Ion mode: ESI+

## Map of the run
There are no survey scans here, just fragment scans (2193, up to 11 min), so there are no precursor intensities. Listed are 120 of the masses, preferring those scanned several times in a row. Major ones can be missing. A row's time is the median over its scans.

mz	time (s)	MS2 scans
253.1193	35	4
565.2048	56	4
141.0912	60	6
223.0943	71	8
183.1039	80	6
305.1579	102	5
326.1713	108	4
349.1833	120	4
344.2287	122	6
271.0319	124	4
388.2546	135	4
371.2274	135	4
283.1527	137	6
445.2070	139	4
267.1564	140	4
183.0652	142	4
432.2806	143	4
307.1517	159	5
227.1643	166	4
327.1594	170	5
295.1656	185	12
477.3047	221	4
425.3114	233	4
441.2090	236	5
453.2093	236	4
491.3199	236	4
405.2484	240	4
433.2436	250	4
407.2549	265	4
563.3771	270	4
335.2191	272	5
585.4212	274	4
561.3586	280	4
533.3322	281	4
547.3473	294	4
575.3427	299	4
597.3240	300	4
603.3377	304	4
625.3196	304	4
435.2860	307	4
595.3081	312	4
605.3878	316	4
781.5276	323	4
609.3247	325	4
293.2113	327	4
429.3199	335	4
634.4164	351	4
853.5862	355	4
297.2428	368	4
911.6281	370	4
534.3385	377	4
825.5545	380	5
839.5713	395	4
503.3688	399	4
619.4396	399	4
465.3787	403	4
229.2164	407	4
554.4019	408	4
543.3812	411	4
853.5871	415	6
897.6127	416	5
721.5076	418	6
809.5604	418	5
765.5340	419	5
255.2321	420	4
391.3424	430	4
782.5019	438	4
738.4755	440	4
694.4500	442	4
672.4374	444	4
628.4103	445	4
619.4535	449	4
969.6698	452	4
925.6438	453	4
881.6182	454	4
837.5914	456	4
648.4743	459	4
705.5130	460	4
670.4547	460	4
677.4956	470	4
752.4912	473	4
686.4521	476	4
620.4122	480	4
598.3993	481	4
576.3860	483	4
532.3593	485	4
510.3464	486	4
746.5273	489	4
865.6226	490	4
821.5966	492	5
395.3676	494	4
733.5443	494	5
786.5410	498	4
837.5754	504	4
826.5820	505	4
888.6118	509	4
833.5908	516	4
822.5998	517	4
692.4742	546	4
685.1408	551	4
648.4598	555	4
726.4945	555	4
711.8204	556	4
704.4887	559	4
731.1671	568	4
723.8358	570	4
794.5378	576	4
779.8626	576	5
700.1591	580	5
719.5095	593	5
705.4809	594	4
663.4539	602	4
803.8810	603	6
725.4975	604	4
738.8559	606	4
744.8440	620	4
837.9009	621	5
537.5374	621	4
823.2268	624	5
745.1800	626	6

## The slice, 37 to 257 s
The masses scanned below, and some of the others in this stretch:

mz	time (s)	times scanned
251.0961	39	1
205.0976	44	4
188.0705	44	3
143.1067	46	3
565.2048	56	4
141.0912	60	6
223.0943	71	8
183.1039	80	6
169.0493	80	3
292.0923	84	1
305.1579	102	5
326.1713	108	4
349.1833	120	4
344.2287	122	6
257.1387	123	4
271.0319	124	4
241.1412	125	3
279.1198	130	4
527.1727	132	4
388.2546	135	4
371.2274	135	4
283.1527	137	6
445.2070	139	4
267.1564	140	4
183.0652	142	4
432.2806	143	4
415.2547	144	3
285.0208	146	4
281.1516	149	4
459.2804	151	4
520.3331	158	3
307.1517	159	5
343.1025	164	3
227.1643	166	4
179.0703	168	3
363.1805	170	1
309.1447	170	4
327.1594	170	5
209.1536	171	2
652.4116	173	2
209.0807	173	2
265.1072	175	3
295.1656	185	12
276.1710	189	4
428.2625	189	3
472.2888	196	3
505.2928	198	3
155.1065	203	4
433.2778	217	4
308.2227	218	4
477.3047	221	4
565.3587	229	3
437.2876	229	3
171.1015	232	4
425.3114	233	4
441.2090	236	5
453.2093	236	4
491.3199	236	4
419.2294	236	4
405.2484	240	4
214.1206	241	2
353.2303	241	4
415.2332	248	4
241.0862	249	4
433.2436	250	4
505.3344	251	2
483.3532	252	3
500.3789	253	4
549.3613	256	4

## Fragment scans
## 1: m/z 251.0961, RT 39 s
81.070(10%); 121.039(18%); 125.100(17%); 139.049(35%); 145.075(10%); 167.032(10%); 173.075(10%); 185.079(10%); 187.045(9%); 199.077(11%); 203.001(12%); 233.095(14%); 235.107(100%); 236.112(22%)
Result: Fragments with one fitting formula: 81.070 C6H9+.

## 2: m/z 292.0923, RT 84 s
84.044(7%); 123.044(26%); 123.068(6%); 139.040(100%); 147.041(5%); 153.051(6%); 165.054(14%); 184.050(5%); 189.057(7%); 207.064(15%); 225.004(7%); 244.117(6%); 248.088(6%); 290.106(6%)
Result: Best ion formula, uncertain: C13H14N3O5+. (p = 0.68).
Peak assignments: 207.064 C9H9N3O3+•; 184.050 C10H6N3O+ (loss of C3H8O4); 165.054 C9H9O3+ (loss of C4H5N3O2); 153.051 C3H9N2O5+ (loss of C10H5N); 147.041 C4H7N2O4+ (loss of C9H7NO); 139.040 C7H7O3+ (loss of C6H7N3O2); 123.044 C7H7O2+ (loss of C6H7N3O3); 84.044 C4H6NO+

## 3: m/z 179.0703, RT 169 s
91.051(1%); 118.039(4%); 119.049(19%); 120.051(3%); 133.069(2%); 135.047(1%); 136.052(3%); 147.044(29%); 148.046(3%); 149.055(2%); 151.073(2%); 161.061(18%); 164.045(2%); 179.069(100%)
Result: Tentatively Coniferyl aldehyde, COc1cc(C=CC=O)ccc1O (C10H10O3, [M+H]+). A better scan would help confirm this. (p = 0.67).
Possible structures for C10H10O3 [M+H]+ (probability): Coniferyl aldehyde, COc1cc(C=CC=O)ccc1O, p=67%; 3-(3-hydroxy-4-methoxyphenyl)prop-2-enal, COc1ccc(C=CC=O)cc1O, p=4%; none of these, p=29%
Peak assignments: 179.069 C10H11O3+ (precursor); 161.061 C10H9O2+ (loss of H2O); 147.044 C9H7O2+ (loss of CH4O); 119.049 C8H7O+ (loss of C2H4O2)

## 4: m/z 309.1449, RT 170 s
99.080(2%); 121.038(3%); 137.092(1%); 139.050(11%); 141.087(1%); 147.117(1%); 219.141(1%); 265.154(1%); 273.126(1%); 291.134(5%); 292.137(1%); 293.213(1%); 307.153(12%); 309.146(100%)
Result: Best ion formula, uncertain: C15H21N2O5+. The call may need more than this one scan. (p = 0.55).
Peak assignments: 309.146 C15H21N2O5+ (precursor); 291.134 C15H19N2O4+ (loss of H2O); 265.154 C14H21N2O3+ (loss of CO2); 147.117 C11H15+ (loss of C4H6N2O5); 139.050 C6H7N2O2+ (loss of C9H14O3); 137.092 C4H13N2O3+ (loss of C11H8O2); 99.080 C6H11O+

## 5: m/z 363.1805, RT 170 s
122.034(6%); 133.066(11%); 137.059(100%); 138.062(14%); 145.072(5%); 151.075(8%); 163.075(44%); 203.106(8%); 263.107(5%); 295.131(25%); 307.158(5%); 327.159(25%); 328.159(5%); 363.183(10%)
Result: [M+H]+ of C20H26O6; a weak lead is Secoisolariciresinol, COc1cc(CC(CO)C(CO)Cc2ccc(O)c(OC)c2)ccc1O or something close to it. A better scan would help confirm this. (p = 0.52).
Possible structures for C20H26O6 [M+H]+ (probability): Secoisolariciresinol, COc1cc(CC(CO)C(CO)Cc2ccc(O)c(OC)c2)ccc1O, p=32%; Tetrahydrodehydrodiconiferyl alcohol, COc1cc(CC(CO)c2cc(CCCO)cc(OC)c2O)ccc1O, p=11%; COc1cc(CC(CO)C(CO)Cc2ccc(O)c(CO)c2)ccc1O, p=6%; none of these, p=51%
Peak assignments: 363.183 C20H27O6+ (precursor); 327.159 C20H23O4+ (loss of 2 H2O); 263.107 C18H15O2+; 163.075 C10H11O2+; 151.075 C9H11O2+; 137.059 C8H9O2+

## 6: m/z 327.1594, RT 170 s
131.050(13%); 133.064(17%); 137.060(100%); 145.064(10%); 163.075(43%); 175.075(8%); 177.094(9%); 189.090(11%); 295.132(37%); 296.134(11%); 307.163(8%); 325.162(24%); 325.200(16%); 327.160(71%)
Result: Comes out with scan 5, and the two masses fit one molecule, C20H26O6, as [M+H]+ there and [M+H-2H2O]+ here. The ion is then C20H23O4+.
Possible structures for C20H26O6 [M+H-2H2O]+ (probability): Secoisolariciresinol, COc1cc(CC(CO)C(CO)Cc2ccc(O)c(OC)c2)ccc1O, p=8%; COc1ccc(CC(CO)C(CO)Cc2ccc(O)c(OC)c2)cc1O (in silico), p=3%; none of these, p=89%
Peak assignments: 327.160 C20H23O4+ (precursor); 295.132 C19H19O3+ (loss of CH4O); 175.075 C11H11O2+ (loss of C9H12O2); 163.075 C10H11O2+ (loss of C10H12O2); 137.060 C8H9O2+ (loss of C12H14O2); 131.050 C9H7O+ (loss of C11H16O3)

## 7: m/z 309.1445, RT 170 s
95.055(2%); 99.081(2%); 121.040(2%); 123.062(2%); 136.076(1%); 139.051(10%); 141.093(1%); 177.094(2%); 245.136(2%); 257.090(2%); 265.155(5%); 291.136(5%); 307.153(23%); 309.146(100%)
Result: Precursor loses CO2 to 265.155. Fragments with one fitting formula: 136.076 C8H10NO+, 99.081 C6H11O+.

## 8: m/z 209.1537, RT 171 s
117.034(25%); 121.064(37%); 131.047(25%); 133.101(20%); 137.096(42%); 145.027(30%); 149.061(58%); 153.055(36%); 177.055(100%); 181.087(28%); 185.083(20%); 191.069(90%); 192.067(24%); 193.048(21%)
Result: Best ion formula, uncertain: C13H21O2+.

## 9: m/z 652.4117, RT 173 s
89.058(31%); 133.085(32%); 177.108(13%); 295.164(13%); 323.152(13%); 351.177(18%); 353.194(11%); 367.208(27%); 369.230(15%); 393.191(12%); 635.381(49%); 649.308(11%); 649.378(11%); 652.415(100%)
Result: Ion formula C28H62NO15+; adduct and structure open. A better scan would help confirm this.

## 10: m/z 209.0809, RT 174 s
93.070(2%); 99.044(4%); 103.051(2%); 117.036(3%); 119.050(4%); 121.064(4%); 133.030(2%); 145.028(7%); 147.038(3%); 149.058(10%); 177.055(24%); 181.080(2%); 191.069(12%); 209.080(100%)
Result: [M+H]+ of C11H12O4; a weak lead is Methyl ferulate, COC(=O)C=Cc1ccc(O)c(OC)c1 or something close to it. (p = 0.56).
Possible structures for C11H12O4 [M+H]+ (probability): Methyl ferulate, COC(=O)C=Cc1ccc(O)c(OC)c1, p=35%; Sinapaldehyde, COc1cc(C=CC=O)cc(OC)c1O, p=15%; none of these, p=50%
Peak assignments: 209.080 C11H13O4+ (precursor); 177.055 C10H9O3+ (loss of CH4O); 145.028 C9H5O2+; 121.064 C8H9O+ (loss of C3H4O3); 99.044 C5H7O2+ (loss of C6H6O2); 93.070 C7H9+ (loss of C4H4O4)

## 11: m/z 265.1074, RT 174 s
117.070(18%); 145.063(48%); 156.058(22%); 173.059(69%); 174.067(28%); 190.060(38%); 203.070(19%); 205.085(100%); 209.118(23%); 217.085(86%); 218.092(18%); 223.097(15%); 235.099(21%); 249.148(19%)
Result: Ion formula C14H17O5+; adduct and structure open. A better scan would help confirm this.

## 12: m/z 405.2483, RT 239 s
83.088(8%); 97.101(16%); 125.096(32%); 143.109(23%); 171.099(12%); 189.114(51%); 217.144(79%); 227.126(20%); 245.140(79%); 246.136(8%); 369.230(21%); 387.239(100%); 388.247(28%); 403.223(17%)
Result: Best ion formula, uncertain: C20H37O8+. A better scan would help confirm this. (p = 0.79).
Peak assignments: 387.239 C20H35O7+ (loss of H2O); 217.144 C11H21O4+ (loss of C9H16O4); 125.096 C8H13O+; 97.101 C7H13+

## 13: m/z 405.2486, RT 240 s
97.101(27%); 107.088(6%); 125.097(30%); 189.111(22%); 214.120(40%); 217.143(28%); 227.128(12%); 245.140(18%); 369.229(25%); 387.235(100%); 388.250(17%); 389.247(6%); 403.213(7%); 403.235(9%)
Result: Best ion formula, uncertain: C20H37O8+. A better scan would help confirm this.

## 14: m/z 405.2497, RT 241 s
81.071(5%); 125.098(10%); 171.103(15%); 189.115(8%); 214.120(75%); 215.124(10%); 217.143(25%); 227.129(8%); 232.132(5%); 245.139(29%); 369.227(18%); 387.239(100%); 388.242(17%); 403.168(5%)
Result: Best ion formula, uncertain: C20H37O8+. A better scan would help confirm this. (p = 0.77).
Peak assignments: 387.239 C20H35O7+ (loss of H2O); 369.227 C20H33O6+ (loss of 2 H2O); 245.139 C12H21O5+ (loss of C8H16O3); 227.129 C12H19O4+ (loss of C8H18O4); 217.143 C11H21O4+ (loss of C9H16O4); 171.103 C9H15O3+; 81.071 C6H9+

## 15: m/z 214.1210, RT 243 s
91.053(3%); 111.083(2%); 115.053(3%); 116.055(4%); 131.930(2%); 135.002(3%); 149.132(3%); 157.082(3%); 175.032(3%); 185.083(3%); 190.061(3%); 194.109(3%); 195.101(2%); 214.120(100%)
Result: Best ion formula, uncertain: C12H17NNaO+. This ion alone may not settle the call.

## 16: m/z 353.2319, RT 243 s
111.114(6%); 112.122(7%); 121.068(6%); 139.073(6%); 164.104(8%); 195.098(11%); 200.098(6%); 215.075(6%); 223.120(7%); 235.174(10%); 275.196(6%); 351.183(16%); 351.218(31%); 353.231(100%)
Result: Best ion formula, uncertain: C20H33O5+.

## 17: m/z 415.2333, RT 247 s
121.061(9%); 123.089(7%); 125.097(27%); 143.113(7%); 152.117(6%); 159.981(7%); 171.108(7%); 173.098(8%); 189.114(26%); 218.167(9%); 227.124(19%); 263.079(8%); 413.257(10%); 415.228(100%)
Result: Unknown.

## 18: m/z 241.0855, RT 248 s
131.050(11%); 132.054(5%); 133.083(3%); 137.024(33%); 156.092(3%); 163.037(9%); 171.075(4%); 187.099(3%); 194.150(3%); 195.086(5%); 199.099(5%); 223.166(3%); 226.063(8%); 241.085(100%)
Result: C15H13O3+; most likely C15H12O3 as [M+H]+. No structure assigned. (p = 0.86).
Possible structures for C15H12O3 [M+H]+ (probability): 6-Hydroxyflavanone, O=C1CC(c2ccccc2)Oc2ccc(O)cc21, p=26%; 7-Hydroxyflavanone, O=C1CC(c2ccccc2)Oc2cc(O)ccc21, p=14%; 2-phenyl-3,6-dihydro-2H-chromene-4,7-dione, O=C1C=C2OC(c3ccccc3)CC(=O)C2=CC1, p=5%; none of these, p=55%
Peak assignments: 241.085 C15H13O3+ (precursor); 226.063 C14H10O3+•; 137.024 C7H5O3+ (loss of C8H8); 131.050 C9H7O+ (loss of C6H6O2)

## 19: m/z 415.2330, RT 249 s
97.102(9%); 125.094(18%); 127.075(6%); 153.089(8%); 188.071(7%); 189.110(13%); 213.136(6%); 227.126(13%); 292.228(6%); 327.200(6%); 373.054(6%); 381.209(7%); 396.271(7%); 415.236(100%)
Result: Fragments with one fitting formula: 127.075 C7H11O2+, 97.102 C7H13+.

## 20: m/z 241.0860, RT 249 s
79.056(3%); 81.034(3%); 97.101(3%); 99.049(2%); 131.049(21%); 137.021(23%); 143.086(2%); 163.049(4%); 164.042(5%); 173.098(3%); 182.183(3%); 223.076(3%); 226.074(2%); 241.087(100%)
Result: Ion formula C15H13O3+; adduct and structure open.

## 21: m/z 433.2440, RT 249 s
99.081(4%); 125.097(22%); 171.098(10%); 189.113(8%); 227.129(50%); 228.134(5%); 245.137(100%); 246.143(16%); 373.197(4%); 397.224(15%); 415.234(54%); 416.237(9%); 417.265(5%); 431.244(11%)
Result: Best ion formula, uncertain: C21H37O9+. A better scan would help confirm this.

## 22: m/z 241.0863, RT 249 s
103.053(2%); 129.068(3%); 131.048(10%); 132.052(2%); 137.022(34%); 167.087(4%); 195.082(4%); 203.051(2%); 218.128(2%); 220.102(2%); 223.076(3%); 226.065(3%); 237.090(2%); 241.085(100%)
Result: Ion formula C15H13O3+; adduct and structure open.

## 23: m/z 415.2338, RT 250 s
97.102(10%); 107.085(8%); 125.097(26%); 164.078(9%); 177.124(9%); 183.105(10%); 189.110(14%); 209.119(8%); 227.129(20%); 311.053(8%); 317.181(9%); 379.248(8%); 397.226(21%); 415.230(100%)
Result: Fragments with one fitting formula: 107.085 C8H11+.

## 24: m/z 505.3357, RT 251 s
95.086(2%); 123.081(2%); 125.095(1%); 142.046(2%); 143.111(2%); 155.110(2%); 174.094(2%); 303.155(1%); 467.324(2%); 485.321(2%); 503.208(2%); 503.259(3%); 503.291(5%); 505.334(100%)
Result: Best ion formula, uncertain: C24H50NaO9+. This ion alone may not settle the call.

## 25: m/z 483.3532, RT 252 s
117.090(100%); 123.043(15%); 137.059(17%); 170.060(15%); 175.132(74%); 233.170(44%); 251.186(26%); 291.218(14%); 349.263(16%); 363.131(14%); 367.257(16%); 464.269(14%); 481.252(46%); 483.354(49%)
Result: Best ion formula, uncertain: C24H51O9+.

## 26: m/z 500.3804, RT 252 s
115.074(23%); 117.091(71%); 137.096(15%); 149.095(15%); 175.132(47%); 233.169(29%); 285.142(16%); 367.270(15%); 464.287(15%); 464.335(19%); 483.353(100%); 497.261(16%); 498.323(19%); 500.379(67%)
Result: Ion formula C24H54NO9+; adduct and structure open. A better scan would help confirm this.

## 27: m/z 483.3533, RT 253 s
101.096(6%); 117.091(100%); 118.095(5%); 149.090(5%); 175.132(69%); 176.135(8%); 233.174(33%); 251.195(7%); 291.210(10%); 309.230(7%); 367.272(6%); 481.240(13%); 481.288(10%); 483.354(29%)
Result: [M+H]+ of C24H50O9, probably PPG (8), CC(O)COC(C)COC(C)COC(C)COC(C)COC(C)COC(C)COC(C)CO. (p = 0.82).
Possible structures for C24H50O9 [M+H]+ (probability): PPG (8), CC(O)COC(C)COC(C)COC(C)COC(C)COC(C)COC(C)COC(C)CO, p=82%; CC(O)COC(C)COC(C)COC(C)COCC(C)OCC(C)OCC(C)OCC(C)O, p=4%; none of these, p=14%
Peak assignments: 483.354 C24H51O9+ (precursor); 233.174 C12H25O4+; 117.091 C6H13O2+; 101.096 C6H13O+

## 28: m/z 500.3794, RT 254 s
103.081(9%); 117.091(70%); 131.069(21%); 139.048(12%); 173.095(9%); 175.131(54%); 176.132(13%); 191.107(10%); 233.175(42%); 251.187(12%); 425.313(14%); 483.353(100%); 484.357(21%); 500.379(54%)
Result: Elutes with scan 27, and together they fit one molecule, C24H50O9, as [M+H]+ there and [M+NH4]+ here. Likely PPG (8), CC(O)COC(C)COC(C)COC(C)COC(C)COC(C)COC(C)COC(C)CO or a close isomer (C24H50O9, [M+NH4]+). (p = 0.75).
Possible structures for C24H50O9 [M+NH4]+ (probability): PPG (8), CC(O)COC(C)COC(C)COC(C)COC(C)COC(C)COC(C)COC(C)CO, p=43%; none of these, p=57%
Peak assignments: 500.379 C24H54NO9+ (precursor); 483.353 C24H51O9+ (loss of NH3); 251.187 C12H27O5+; 233.175 C12H25O4+; 191.107 C12H15O2+; 173.095 C12H13O+; 117.091 C6H13O2+

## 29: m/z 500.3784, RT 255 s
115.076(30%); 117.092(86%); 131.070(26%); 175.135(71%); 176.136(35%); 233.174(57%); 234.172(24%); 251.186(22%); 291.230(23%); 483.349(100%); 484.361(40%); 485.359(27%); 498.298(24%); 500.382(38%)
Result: Comes out with scan 27, and together they fit one molecule, C24H50O9, as [M+H]+ there and [M+NH4]+ here. That would make the ion C24H54NO9+.

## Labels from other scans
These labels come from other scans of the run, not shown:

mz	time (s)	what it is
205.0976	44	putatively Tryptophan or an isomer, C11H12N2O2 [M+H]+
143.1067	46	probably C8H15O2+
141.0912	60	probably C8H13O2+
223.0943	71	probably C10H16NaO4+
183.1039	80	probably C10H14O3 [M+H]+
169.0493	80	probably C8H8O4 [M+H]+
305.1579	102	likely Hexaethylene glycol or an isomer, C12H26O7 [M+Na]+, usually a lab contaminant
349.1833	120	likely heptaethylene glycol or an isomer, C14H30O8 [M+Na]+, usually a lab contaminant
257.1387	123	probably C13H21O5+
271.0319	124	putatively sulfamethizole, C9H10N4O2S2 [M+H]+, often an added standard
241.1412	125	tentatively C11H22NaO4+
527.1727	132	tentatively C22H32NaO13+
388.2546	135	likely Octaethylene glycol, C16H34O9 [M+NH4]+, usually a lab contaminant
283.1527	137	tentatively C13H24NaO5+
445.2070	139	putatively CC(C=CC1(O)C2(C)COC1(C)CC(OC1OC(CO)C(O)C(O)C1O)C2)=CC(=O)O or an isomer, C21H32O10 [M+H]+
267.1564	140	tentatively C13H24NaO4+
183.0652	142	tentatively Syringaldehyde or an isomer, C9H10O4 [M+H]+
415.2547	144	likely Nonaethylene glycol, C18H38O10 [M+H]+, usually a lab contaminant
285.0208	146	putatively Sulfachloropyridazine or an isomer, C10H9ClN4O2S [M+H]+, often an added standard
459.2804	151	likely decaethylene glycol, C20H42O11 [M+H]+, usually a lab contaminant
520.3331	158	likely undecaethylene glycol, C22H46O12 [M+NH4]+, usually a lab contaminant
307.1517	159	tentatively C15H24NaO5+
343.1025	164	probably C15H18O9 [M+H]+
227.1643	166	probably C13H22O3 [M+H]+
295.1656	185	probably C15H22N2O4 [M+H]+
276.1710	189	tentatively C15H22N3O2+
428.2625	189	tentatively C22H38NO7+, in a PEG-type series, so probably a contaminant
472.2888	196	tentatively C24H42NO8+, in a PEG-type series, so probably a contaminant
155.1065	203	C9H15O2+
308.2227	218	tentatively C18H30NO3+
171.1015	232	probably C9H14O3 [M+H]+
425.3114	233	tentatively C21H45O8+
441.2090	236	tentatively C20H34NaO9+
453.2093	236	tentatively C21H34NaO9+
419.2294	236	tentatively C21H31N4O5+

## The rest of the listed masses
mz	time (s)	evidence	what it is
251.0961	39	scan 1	unknown
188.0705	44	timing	probably [M+H-NH3]+ of the molecule that gives 205.0976 (putatively Tryptophan or an isomer)
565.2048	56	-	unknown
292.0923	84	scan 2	tentatively C13H14N3O5+
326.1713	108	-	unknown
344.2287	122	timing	probably [M+NH4]+ of the molecule that gives 349.1833 (likely heptaethylene glycol or an isomer), usually a lab contaminant
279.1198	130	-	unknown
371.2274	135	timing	probably [M+H]+ of the molecule that gives 388.2546 (likely Octaethylene glycol), usually a lab contaminant
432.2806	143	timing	probably [M+NH4]+ of the molecule that gives 415.2547 (likely Nonaethylene glycol), usually a lab contaminant
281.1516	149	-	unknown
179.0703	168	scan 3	tentatively Coniferyl aldehyde, C10H10O3 [M+H]+
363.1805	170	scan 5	tentatively Secoisolariciresinol or an isomer, C20H26O6 [M+H]+
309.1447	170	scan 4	tentatively C15H21N2O5+
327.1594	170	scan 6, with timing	probably [M+H-2H2O]+ of the molecule that gives 363.1805 (tentatively Secoisolariciresinol or an isomer)
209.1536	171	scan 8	tentatively C13H21O2+
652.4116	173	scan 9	probably C28H62NO15+
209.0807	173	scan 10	tentatively Methyl ferulate or an isomer, C11H12O4 [M+H]+
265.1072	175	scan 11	probably C14H17O5+
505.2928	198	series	probably an ethoxylated polymer, one of a series with steps of C2H4O
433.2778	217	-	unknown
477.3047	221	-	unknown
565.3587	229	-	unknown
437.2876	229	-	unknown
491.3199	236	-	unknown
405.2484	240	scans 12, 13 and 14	tentatively C20H37O8+
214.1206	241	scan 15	tentatively C12H17NNaO+
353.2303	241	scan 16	tentatively C20H33O5+
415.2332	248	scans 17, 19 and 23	unknown
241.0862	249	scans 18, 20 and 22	probably C15H12O3 [M+H]+
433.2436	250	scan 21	tentatively C21H37O9+
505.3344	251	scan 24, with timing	probably [M+Na]+ of the molecule that gives 483.3532 (likely PPG (8)), usually a lab contaminant
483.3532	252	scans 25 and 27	likely PPG (8), C24H50O9 [M+H]+, usually a lab contaminant
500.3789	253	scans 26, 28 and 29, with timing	probably [M+NH4]+ of the molecule that gives 483.3532 (likely PPG (8)), usually a lab contaminant
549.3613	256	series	probably an ethoxylated polymer, one of a series with steps of C2H4O

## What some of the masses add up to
- At 44 s, 2 masses probably come from one molecule, putatively Tryptophan or an isomer (C11H12N2O2): 205.0976 [M+H]+ and 188.0705 [M+H-NH3]+.
- At 120 s, 2 masses probably come from one molecule, likely heptaethylene glycol or an isomer (C14H30O8), usually a lab contaminant: 349.1833 [M+Na]+ and 344.2287 [M+NH4]+.
- At 135 s, 2 masses probably come from one molecule, likely Octaethylene glycol (C16H34O9), usually a lab contaminant: 388.2546 [M+NH4]+ and 371.2274 [M+H]+.
- At 144 s, 2 masses probably come from one molecule, likely Nonaethylene glycol (C18H38O10), usually a lab contaminant: 415.2547 [M+H]+ and 432.2806 [M+NH4]+.
- At 170 s, 2 masses probably come from one molecule, tentatively Secoisolariciresinol or an isomer (C20H26O6): 363.1805 [M+H]+ and 327.1594 [M+H-2H2O]+.
- At 252 s, 3 masses probably come from one molecule, likely PPG (8) (C24H50O9), usually a lab contaminant: 483.3532 [M+H]+, 505.3344 [M+Na]+ and 500.3789 [M+NH4]+.